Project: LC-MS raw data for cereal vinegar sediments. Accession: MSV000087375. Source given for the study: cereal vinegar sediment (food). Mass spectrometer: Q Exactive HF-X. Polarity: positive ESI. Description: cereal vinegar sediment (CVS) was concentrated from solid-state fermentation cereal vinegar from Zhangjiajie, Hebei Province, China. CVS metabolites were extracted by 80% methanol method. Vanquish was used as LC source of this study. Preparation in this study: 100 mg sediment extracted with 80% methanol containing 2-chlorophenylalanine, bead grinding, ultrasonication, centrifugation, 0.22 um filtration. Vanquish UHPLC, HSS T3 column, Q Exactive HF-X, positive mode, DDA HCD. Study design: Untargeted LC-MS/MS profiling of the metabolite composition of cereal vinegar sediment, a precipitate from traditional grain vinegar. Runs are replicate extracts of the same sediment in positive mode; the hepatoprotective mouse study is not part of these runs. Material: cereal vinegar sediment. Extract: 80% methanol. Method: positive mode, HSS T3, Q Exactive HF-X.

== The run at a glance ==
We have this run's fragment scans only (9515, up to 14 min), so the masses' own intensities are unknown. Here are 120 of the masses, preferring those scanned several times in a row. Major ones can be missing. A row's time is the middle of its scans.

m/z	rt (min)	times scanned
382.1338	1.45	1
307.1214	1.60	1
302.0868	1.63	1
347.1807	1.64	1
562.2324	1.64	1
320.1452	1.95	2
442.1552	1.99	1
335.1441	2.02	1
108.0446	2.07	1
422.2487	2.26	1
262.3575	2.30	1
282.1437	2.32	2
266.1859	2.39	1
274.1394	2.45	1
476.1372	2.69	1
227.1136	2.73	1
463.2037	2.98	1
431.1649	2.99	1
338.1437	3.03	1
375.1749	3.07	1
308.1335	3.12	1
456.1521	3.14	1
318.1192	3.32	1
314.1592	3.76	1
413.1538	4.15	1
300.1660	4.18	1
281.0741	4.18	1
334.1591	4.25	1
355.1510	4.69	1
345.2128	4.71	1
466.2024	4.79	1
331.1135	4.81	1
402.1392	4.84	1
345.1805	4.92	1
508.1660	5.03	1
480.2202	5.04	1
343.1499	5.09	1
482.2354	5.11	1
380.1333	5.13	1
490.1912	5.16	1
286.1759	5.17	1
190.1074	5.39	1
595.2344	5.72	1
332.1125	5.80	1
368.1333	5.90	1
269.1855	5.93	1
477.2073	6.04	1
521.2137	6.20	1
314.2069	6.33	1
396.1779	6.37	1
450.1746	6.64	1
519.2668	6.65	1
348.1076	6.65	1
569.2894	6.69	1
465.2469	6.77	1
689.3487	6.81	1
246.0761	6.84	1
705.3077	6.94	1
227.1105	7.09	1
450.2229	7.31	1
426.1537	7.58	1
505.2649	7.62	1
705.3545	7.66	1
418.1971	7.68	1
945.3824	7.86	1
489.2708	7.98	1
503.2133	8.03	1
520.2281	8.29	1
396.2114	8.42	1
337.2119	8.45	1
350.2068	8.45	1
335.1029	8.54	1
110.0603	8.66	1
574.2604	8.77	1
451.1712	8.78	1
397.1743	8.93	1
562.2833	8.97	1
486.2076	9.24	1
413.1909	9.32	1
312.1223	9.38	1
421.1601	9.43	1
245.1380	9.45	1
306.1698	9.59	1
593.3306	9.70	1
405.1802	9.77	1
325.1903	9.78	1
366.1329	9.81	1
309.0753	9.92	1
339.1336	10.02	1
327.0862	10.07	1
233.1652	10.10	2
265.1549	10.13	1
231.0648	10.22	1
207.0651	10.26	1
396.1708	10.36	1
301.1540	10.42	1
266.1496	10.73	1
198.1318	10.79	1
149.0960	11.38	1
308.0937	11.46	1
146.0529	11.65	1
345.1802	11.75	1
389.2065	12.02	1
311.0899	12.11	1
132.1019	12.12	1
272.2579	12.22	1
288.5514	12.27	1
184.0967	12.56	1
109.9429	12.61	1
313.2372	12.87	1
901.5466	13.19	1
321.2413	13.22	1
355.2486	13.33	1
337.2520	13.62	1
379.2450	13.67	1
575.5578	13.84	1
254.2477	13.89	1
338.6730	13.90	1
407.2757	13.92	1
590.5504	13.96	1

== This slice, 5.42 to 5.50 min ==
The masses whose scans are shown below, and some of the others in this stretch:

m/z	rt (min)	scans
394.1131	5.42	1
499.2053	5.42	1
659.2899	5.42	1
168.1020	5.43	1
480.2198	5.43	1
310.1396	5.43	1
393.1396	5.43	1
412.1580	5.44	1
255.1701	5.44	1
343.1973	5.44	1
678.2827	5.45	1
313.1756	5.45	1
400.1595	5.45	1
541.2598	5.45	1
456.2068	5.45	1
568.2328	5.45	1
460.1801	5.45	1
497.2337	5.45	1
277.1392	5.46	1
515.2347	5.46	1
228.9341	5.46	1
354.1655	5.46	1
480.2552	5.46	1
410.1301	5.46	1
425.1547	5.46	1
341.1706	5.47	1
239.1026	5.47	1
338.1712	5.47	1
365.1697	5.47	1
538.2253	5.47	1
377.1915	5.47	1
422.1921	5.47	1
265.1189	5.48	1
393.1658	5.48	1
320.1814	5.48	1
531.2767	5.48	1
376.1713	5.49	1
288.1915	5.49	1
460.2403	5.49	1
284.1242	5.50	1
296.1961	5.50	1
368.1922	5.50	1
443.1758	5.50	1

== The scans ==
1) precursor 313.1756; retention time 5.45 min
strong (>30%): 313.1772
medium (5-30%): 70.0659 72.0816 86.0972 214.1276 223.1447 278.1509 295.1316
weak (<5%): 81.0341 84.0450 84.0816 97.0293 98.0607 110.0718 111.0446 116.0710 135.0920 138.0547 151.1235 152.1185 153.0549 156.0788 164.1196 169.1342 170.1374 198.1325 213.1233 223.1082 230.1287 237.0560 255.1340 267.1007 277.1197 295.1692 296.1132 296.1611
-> Tentative composition C15H25N2O5+. Confidence 0.56.
Peaks: 70.0659 = C4H8N+; 72.0816 = C4H10N+; 81.0341 = C5H5O+; 84.0450 = C4H6NO+; 84.0816 = C5H10N+; 86.0972 = C5H12N+; 97.0293 = C5H5O2+; 98.0607 = C5H8NO+; 111.0446 = C6H7O2+; 116.0710 = C5H10NO2+ (loss of C10H15NO3); 135.0920 = C8H11N2+ (loss of C7H14O5); 138.0547 = C7H8NO2+ (loss of C8H17NO3); 151.1235 = C9H15N2+ (loss of C6H10O5); 153.0549 = C8H9O3+ (loss of C7H16N2O2); 164.1196 = C11H16O+•; 169.1342 = C9H17N2O+ (loss of C6H8O4); 213.1233 = C10H17N2O3+ (loss of C5H8O2); 223.1082 = C11H15N2O3+ (loss of C4H10O2); 223.1447 = C12H19N2O2+ (loss of C3H6O3); 313.1772 = C15H25N2O5+ precursor

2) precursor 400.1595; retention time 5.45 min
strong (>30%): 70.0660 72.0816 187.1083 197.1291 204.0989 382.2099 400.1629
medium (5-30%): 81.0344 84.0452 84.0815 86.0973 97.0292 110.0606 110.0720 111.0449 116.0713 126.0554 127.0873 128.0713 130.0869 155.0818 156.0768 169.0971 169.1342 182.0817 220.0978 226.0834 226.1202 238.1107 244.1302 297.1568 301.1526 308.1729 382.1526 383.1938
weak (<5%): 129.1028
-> Fragments with one fitting formula: 169.1342 C9H17N2O+, 155.0818 C7H11N2O2+, 130.0869 C6H12NO2+, 129.1028 C6H13N2O+, 128.0713 C6H10NO2+, 127.0873 C6H11N2O+, 126.0554 C6H8NO2+, 116.0713 C5H10NO2+, 111.0449 C6H7O2+, 110.0720 C5H8N3+, 110.0606 C6H8NO+, 97.0292 C5H5O2+, 86.0973 C5H12N+, 84.0815 C5H10N+, 84.0452 C4H6NO+, 81.0344 C5H5O+, 72.0816 C4H10N+, 70.0660 C4H8N+. Often a marker: 110.0720 (histidine immonium), 70.0660 (proline immonium); isomers are possible.

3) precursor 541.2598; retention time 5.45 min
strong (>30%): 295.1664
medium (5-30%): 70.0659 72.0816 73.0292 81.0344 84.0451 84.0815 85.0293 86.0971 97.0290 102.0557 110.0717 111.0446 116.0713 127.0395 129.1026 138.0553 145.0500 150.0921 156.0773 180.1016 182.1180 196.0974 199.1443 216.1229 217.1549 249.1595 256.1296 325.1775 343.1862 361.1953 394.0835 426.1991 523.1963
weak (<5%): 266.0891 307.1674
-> Neutral losses: C12H20O10 to 217.1549. Fragments with one fitting formula: 156.0773 C6H10N3O2+, 150.0921 C9H12NO+, 138.0553 C7H8NO2+, 129.1026 C6H13N2O+, 127.0395 C6H7O3+, 116.0713 C5H10NO2+, 111.0446 C6H7O2+, 110.0717 C5H8N3+, 102.0557 C4H8NO2+, 97.0290 C5H5O2+, 86.0971 C5H12N+, 85.0293 C4H5O2+, 84.0815 C5H10N+, 84.0451 C4H6NO+, 81.0344 C5H5O+, 73.0292 C3H5O2+, 72.0816 C4H10N+, 70.0659 C4H8N+. Often a marker: 110.0717 (histidine immonium), 70.0659 (proline immonium); isomers are possible.

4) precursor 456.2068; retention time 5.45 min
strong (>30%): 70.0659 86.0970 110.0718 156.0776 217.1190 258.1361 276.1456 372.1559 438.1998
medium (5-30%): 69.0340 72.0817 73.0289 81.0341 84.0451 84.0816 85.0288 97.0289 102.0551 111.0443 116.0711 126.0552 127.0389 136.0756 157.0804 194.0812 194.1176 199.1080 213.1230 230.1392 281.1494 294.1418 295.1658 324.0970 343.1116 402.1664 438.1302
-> Neutral losses: C6H12O6 to 276.1456. Fragments with one fitting formula: 156.0776 C6H10N3O2+, 126.0552 C6H8NO2+, 116.0711 C5H10NO2+, 111.0443 C6H7O2+, 110.0718 C5H8N3+, 102.0551 C4H8NO2+, 97.0289 C5H5O2+, 86.0970 C5H12N+, 85.0288 C4H5O2+, 84.0816 C5H10N+, 84.0451 C4H6NO+, 81.0341 C5H5O+, 73.0289 C3H5O2+, 70.0659 C4H8N+, 69.0340 C4H5O+. Often a marker: 110.0718 (histidine immonium), 86.0970 (leucine or isoleucine immonium), 84.0816 (lysine or pipecolate immonium); isomers are possible.

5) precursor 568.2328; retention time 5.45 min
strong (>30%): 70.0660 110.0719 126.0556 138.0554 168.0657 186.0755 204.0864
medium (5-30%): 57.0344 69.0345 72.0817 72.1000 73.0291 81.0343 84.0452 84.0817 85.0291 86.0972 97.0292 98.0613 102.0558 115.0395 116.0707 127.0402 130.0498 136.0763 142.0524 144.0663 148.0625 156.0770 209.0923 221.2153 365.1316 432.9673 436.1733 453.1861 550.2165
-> Tentative composition C22H38N3O14+. Confidence 0.81. Likely class: Organooxygen compounds.
Peaks: 57.0344 = C3H5O+; 69.0345 = C4H5O+; 70.0660 = C4H8N+; 72.0817 = C4H10N+; 73.0291 = C3H5O2+; 81.0343 = C5H5O+; 84.0452 = C4H6NO+; 84.0817 = C5H10N+; 85.0291 = C4H5O2+; 86.0972 = C5H12N+; 97.0292 = C5H5O2+; 98.0613 = C5H8NO+; 102.0558 = C4H8NO2+; 110.0719 = C5H8N3+; 115.0395 = C5H7O3+; 116.0707 = C5H10NO2+; 126.0556 = C6H8NO2+; 127.0402 = C6H7O3+; 130.0498 = C5H8NO3+; 136.0763 = C8H10NO+; 138.0554 = C7H8NO2+; 144.0663 = C6H10NO3+; 156.0770 = C6H10N3O2+; 168.0657 = C8H10NO3+; 209.0923 = C10H13N2O3+; 365.1316 = C11H25O13+; 436.1733 = C20H26N3O8+

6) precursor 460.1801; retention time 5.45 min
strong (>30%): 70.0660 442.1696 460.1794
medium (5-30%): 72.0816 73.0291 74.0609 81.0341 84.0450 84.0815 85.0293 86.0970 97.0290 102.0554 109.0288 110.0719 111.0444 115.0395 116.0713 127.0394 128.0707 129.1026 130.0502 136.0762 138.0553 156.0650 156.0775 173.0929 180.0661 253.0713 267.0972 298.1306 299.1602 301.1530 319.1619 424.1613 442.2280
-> Neutral losses: 2 H2O to 424.1613, C2H8NO4P to 319.1619, C12H20O10 to 136.0762. Fragments with one fitting formula: 173.0929 C7H13N2O3+, 156.0775 C6H10N3O2+, 138.0553 C7H8NO2+, 136.0762 C8H10NO+, 130.0502 C5H8NO3+, 129.1026 C6H13N2O+, 127.0394 C6H7O3+, 116.0713 C5H10NO2+, 115.0395 C5H7O3+, 111.0444 C6H7O2+, 110.0719 C5H8N3+, 109.0288 C6H5O2+, 102.0554 C4H8NO2+, 97.0290 C5H5O2+, 86.0970 C5H12N+, 85.0293 C4H5O2+, 84.0815 C5H10N+, 84.0450 C4H6NO+, 81.0341 C5H5O+, 74.0609 C3H8NO+, 73.0291 C3H5O2+, 72.0816 C4H10N+, 70.0660 C4H8N+. Often a marker: 110.0719 (histidine immonium), 86.0970 (leucine or isoleucine immonium), 84.0815 (lysine or pipecolate immonium); isomers are possible.

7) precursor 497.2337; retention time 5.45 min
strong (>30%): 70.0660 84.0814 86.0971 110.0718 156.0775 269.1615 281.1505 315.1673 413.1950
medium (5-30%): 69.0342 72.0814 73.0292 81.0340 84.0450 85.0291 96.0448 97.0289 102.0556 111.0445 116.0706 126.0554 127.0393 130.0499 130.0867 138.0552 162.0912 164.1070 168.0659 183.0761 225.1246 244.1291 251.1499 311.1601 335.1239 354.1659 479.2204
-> Fragments with one fitting formula: 168.0659 C8H10NO3+, 156.0775 C6H10N3O2+, 138.0552 C7H8NO2+, 130.0867 C6H12NO2+, 130.0499 C5H8NO3+, 127.0393 C6H7O3+, 126.0554 C6H8NO2+, 116.0706 C5H10NO2+, 111.0445 C6H7O2+, 110.0718 C5H8N3+, 102.0556 C4H8NO2+, 97.0289 C5H5O2+, 96.0448 C5H6NO+, 86.0971 C5H12N+, 85.0291 C4H5O2+, 84.0814 C5H10N+, 84.0450 C4H6NO+, 81.0340 C5H5O+, 73.0292 C3H5O2+, 72.0814 C4H10N+, 70.0660 C4H8N+, 69.0342 C4H5O+. Often a marker: 110.0718 (histidine immonium), 86.0971 (leucine or isoleucine immonium), 84.0814 (lysine or pipecolate immonium); isomers are possible.

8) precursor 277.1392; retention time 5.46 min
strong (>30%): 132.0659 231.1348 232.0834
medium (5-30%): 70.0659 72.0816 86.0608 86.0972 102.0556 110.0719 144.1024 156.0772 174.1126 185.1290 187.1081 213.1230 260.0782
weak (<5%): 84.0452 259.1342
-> Ion C11H21N2O6+, likely [M+H]+ of C11H20N2O6; structure open. Confidence 1.00. Likely class: Carboxylic acids and derivatives.
Peaks: 70.0659 = C4H8N+; 72.0816 = C4H10N+; 84.0452 = C4H6NO+ (loss of C7H15NO5); 86.0608 = C4H8NO+ (loss of C7H13NO5); 86.0972 = C5H12N+ (loss of C6H9NO6); 102.0556 = C4H8NO2+ (loss of C7H13NO4); 132.0659 = C5H10NO3+ (loss of C6H11NO3); 144.1024 = C7H14NO2+ (loss of C4H7NO4); 174.1126 = C8H16NO3+ (loss of C3H5NO3); 185.1290 = C9H17N2O2+ (loss of C2H4O4); 187.1081 = C8H15N2O3+ (loss of C3H6O3); 231.1348 = C10H19N2O4+ (loss of CH2O2); 232.0834 = C9H14NO6+ (loss of C2H7N)

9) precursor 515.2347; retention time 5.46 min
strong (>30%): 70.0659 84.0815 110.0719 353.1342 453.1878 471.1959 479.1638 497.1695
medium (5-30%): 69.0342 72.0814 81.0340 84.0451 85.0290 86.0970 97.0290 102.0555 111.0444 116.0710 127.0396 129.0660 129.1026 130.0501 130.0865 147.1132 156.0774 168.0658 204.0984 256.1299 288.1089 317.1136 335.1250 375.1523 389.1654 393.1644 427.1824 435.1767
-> Fragments with one fitting formula: 156.0774 C6H10N3O2+, 147.1132 C6H15N2O2+, 130.0865 C6H12NO2+, 130.0501 C5H8NO3+, 129.1026 C6H13N2O+, 129.0660 C5H9N2O2+, 127.0396 C6H7O3+, 116.0710 C5H10NO2+, 111.0444 C6H7O2+, 110.0719 C5H8N3+, 102.0555 C4H8NO2+, 97.0290 C5H5O2+, 86.0970 C5H12N+, 85.0290 C4H5O2+, 84.0815 C5H10N+, 84.0451 C4H6NO+, 81.0340 C5H5O+, 72.0814 C4H10N+, 70.0659 C4H8N+, 69.0342 C4H5O+. Often a marker: 110.0719 (histidine immonium), 86.0970 (leucine or isoleucine immonium), 84.0815 (lysine or pipecolate immonium); isomers are possible.

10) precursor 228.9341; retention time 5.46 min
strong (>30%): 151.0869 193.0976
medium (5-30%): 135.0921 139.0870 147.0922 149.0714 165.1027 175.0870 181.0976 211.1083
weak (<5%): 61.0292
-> Unassigned.

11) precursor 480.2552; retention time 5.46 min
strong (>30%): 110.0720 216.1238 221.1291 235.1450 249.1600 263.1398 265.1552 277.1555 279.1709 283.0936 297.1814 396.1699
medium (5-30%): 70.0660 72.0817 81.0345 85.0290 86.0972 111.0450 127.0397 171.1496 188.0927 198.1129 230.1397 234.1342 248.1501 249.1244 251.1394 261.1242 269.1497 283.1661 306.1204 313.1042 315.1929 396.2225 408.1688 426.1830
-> Fragments with one fitting formula: 171.1496 C9H19N2O+, 127.0397 C6H7O3+, 111.0450 C6H7O2+, 110.0720 C5H8N3+, 86.0972 C5H12N+, 85.0290 C4H5O2+, 72.0817 C4H10N+, 70.0660 C4H8N+. Often a marker: 110.0720 (histidine immonium), 86.0972 (leucine or isoleucine immonium), 70.0660 (proline immonium); isomers are possible.

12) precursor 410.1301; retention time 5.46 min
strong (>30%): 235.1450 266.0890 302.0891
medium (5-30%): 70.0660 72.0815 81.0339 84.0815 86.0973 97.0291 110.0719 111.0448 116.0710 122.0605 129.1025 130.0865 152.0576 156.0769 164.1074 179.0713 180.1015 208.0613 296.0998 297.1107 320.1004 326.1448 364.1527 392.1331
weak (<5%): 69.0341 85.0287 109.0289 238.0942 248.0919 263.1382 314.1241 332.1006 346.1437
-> Fragments with one fitting formula: 164.1074 C10H14NO+, 156.0769 C6H10N3O2+, 130.0865 C6H12NO2+, 129.1025 C6H13N2O+, 122.0605 C7H8NO+, 116.0710 C5H10NO2+, 111.0448 C6H7O2+, 110.0719 C5H8N3+, 97.0291 C5H5O2+, 86.0973 C5H12N+, 84.0815 C5H10N+, 81.0339 C5H5O+, 72.0815 C4H10N+, 70.0660 C4H8N+. Often a marker: 86.0973 (leucine or isoleucine immonium), 70.0660 (proline immonium); isomers are possible. Ranked ion formulas (unconfirmed): C16H20N5O8+ 0.40.

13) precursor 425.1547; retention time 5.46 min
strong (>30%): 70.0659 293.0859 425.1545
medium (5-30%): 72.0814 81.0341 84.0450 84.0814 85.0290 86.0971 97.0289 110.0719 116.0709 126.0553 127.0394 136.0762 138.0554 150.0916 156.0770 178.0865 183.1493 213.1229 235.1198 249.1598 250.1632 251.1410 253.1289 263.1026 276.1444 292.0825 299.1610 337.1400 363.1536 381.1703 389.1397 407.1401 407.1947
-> Neutral losses: C6H10O5 to 263.1026. Fragments with one fitting formula: 156.0770 C6H10N3O2+, 150.0916 C9H12NO+, 138.0554 C7H8NO2+, 136.0762 C8H10NO+, 127.0394 C6H7O3+, 126.0553 C6H8NO2+, 116.0709 C5H10NO2+, 110.0719 C5H8N3+, 97.0289 C5H5O2+, 86.0971 C5H12N+, 85.0290 C4H5O2+, 84.0814 C5H10N+, 84.0450 C4H6NO+, 81.0341 C5H5O+, 72.0814 C4H10N+, 70.0659 C4H8N+. Often a marker: 110.0719 (histidine immonium), 86.0971 (leucine or isoleucine immonium), 84.0814 (lysine or pipecolate immonium); isomers are possible.

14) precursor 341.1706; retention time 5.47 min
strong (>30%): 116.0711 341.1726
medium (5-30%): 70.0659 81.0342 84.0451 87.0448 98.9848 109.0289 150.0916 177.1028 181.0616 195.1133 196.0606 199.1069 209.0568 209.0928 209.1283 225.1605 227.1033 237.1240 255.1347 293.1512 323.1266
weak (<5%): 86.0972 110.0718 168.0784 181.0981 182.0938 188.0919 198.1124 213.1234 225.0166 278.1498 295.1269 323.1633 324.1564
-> Ion C16H25N2O6+, likely [M+H]+ of C16H24N2O6; structure open. Confidence 0.78.
Possible structures for C16H24N2O6 [M+H]+ (probability): Miridesap, O=C(O)C1CCCN1C(=O)CCCCC(=O)N1CCCC1C(=O)O, p=8%; CCC(C)C(NC(=O)C1OC1C(C)=O)C(=O)N1CCCC1C(=O)O, p=4%; none of these, p=88%
Peaks: 70.0659 = C4H8N+; 81.0342 = C5H5O+; 84.0451 = C4H6NO+; 86.0972 = C5H12N+; 87.0448 = C4H7O2+; 109.0289 = C6H5O2+; 116.0711 = C5H10NO2+; 150.0916 = C9H12NO+ (loss of C7H13NO5); 177.1028 = C10H13N2O+ (loss of C6H12O5); 181.0616 = C8H9N2O3+ (loss of C8H16O3); 181.0981 = C9H13N2O2+ (loss of C7H12O4); 188.0919 = C8H14NO4+ (loss of C8H11NO2); 195.1133 = C10H15N2O2+ (loss of C6H10O4); 196.0606 = C9H10NO4+ (loss of C7H15NO2); 209.0568 = C9H9N2O4+ (loss of C7H16O2); 209.0928 = C10H13N2O3+ (loss of C6H12O3); 213.1234 = C10H17N2O3+ (loss of C6H8O3); 225.1605 = C12H21N2O2+ (loss of C4H4O4); 227.1033 = C10H15N2O4+ (loss of C6H10O2); 237.1240 = C12H17N2O3+ (loss of C4H8O3); 255.1347 = C12H19N2O4+ (loss of C4H6O2); 293.1512 = C15H21N2O4+ (loss of CH4O2); 341.1726 = C16H25N2O6+ precursor

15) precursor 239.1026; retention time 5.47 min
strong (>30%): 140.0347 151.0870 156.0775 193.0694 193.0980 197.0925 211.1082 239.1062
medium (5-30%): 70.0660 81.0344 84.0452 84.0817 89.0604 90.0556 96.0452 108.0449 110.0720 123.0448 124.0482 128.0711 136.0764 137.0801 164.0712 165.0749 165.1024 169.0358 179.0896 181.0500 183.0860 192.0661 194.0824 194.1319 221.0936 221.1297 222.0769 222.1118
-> Ion C11H15N2O4+, likely [M+H]+ of C11H14N2O4; structure open. Confidence 0.84. Likely class: Carboxylic acids and derivatives.
Peaks: 70.0660 = C4H8N+ (loss of C7H7NO4); 81.0344 = C5H5O+ (loss of C6H10N2O3); 84.0452 = C4H6NO+ (loss of C7H9NO3); 84.0817 = C5H10N+ (loss of C6H5NO4); 89.0604 = C4H9O2+ (loss of C7H6N2O2); 90.0556 = C3H8NO2+ (loss of C8H7NO2); 96.0452 = C5H6NO+ (loss of C6H9NO3); 108.0449 = C6H6NO+ (loss of C5H9NO3); 123.0448 = C7H7O2+ (loss of C4H8N2O2); 128.0711 = C6H10NO2+ (loss of C5H5NO2); 136.0764 = C8H10NO+ (loss of C3H5NO3); 140.0347 = C6H6NO3+ (loss of C5H9NO); 151.0870 = C8H11N2O+ (loss of C3H4O3); 164.0712 = C9H10NO2+ (loss of C2H5NO2); 165.1024 = C9H13N2O+ (loss of C2H2O3); 181.0500 = C9H9O4+ (loss of C2H6N2); 192.0661 = C10H10NO3+ (loss of CH5NO); 193.0980 = C10H13N2O2+ (loss of CH2O2); 194.0824 = C10H12NO3+ (loss of CH3NO); 197.0925 = C9H13N2O3+ (loss of C2H2O); 211.1082 = C10H15N2O3+ (loss of CO); 221.0936 = C11H13N2O3+ (loss of H2O); 222.0769 = C11H12NO4+ (loss of NH3); 239.1062 = C11H15N2O4+ precursor

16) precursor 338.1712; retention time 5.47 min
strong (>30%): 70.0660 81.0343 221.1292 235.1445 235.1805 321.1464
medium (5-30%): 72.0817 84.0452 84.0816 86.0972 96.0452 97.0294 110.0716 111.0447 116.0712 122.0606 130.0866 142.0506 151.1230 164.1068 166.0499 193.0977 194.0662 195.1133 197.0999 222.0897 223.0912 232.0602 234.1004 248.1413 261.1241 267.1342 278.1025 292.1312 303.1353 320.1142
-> Tentative composition C16H24N3O5+. Confidence 0.81.
Peaks: 70.0660 = C4H8N+; 72.0817 = C4H10N+; 81.0343 = C5H5O+; 84.0452 = C4H6NO+; 84.0816 = C5H10N+; 86.0972 = C5H12N+; 96.0452 = C5H6NO+; 97.0294 = C5H5O2+; 110.0716 = C5H8N3+; 111.0447 = C6H7O2+; 116.0712 = C5H10NO2+; 122.0606 = C7H8NO+; 130.0866 = C6H12NO2+; 142.0506 = C6H8NO3+ (loss of C10H16N2O2); 151.1230 = C9H15N2+ (loss of C7H9NO5); 164.1068 = C10H14NO+ (loss of C6H10N2O4); 166.0499 = C8H8NO3+ (loss of C8H16N2O2); 193.0977 = C10H13N2O2+ (loss of C6H11NO3); 195.1133 = C10H15N2O2+ (loss of C6H9NO3); 221.1292 = C12H17N2O2+ (loss of C4H7NO3); 234.1004 = C12H14N2O3+•; 235.1445 = C13H19N2O2+ (loss of C3H5NO3); 248.1413 = C13H18N3O2+ (loss of C3H6O3); 261.1241 = C14H17N2O3+ (loss of C2H7NO2); 267.1342 = C13H19N2O4+ (loss of C3H5NO); 278.1025 = C14H16NO5+ (loss of C2H8N2); 292.1312 = C14H18N3O4+ (loss of C2H6O); 303.1353 = C16H19N2O4+ (loss of H2O + NH3); 321.1464 = C16H21N2O5+ (loss of NH3)

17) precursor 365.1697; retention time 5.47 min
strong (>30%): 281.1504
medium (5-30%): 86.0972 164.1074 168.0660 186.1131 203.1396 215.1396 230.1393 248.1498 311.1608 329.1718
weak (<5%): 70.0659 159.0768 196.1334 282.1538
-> Fragments with one fitting formula: 168.0660 C8H10NO3+, 164.1074 C10H14NO+, 86.0972 C5H12N+. Often a marker: 86.0972 (leucine or isoleucine immonium); isomers are possible. Ranked ion formulas (unconfirmed): C18H25N2O6+ 0.21.

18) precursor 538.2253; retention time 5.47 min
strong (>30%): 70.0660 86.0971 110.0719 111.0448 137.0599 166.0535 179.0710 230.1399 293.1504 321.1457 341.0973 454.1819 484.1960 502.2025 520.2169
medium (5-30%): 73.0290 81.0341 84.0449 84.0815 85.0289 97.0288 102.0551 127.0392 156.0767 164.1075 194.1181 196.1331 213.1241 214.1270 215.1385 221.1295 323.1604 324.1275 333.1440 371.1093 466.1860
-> Neutral losses: H2O to 520.2169, 3 H2O to 484.1960. Fragments with one fitting formula: 164.1075 C10H14NO+, 127.0392 C6H7O3+, 111.0448 C6H7O2+, 110.0719 C5H8N3+, 102.0551 C4H8NO2+, 97.0288 C5H5O2+, 86.0971 C5H12N+, 85.0289 C4H5O2+, 84.0815 C5H10N+, 84.0449 C4H6NO+, 81.0341 C5H5O+, 73.0290 C3H5O2+, 70.0660 C4H8N+. Often a marker: 110.0719 (histidine immonium), 86.0971 (leucine or isoleucine immonium), 84.0815 (lysine or pipecolate immonium); isomers are possible. Ranked ion formulas (unconfirmed): C28H30F2N5O4+ 0.10.

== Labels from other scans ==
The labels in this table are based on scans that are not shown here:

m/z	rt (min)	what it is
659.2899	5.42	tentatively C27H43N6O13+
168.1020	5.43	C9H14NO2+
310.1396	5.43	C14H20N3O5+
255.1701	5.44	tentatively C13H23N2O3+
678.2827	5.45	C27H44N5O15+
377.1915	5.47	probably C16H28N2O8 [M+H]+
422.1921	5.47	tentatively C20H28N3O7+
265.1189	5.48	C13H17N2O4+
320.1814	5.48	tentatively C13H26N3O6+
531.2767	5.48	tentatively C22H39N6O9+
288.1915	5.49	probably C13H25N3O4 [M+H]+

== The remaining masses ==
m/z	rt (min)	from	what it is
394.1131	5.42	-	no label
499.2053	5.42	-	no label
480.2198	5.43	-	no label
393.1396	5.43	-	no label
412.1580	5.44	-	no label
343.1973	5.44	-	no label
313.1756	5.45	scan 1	tentatively C15H25N2O5+
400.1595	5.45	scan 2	no label
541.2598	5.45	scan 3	no label
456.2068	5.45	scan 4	no label
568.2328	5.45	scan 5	tentatively C22H38N3O14+
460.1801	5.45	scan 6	no label
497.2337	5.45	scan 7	no label
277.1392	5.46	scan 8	probably C11H20N2O6 [M+H]+
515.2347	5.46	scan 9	no label
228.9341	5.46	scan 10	no label
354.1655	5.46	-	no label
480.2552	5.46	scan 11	no label
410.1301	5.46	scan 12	no label
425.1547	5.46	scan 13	no label
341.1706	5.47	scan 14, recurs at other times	probably C16H24N2O6 [M+H]+ (perhaps background, or a peak's tail)
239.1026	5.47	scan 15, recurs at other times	probably C11H14N2O4 [M+H]+ (perhaps background, or a peak's tail)
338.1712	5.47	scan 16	tentatively C16H24N3O5+
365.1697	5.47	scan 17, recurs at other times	no label (perhaps background, or a peak's tail)
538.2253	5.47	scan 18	no label
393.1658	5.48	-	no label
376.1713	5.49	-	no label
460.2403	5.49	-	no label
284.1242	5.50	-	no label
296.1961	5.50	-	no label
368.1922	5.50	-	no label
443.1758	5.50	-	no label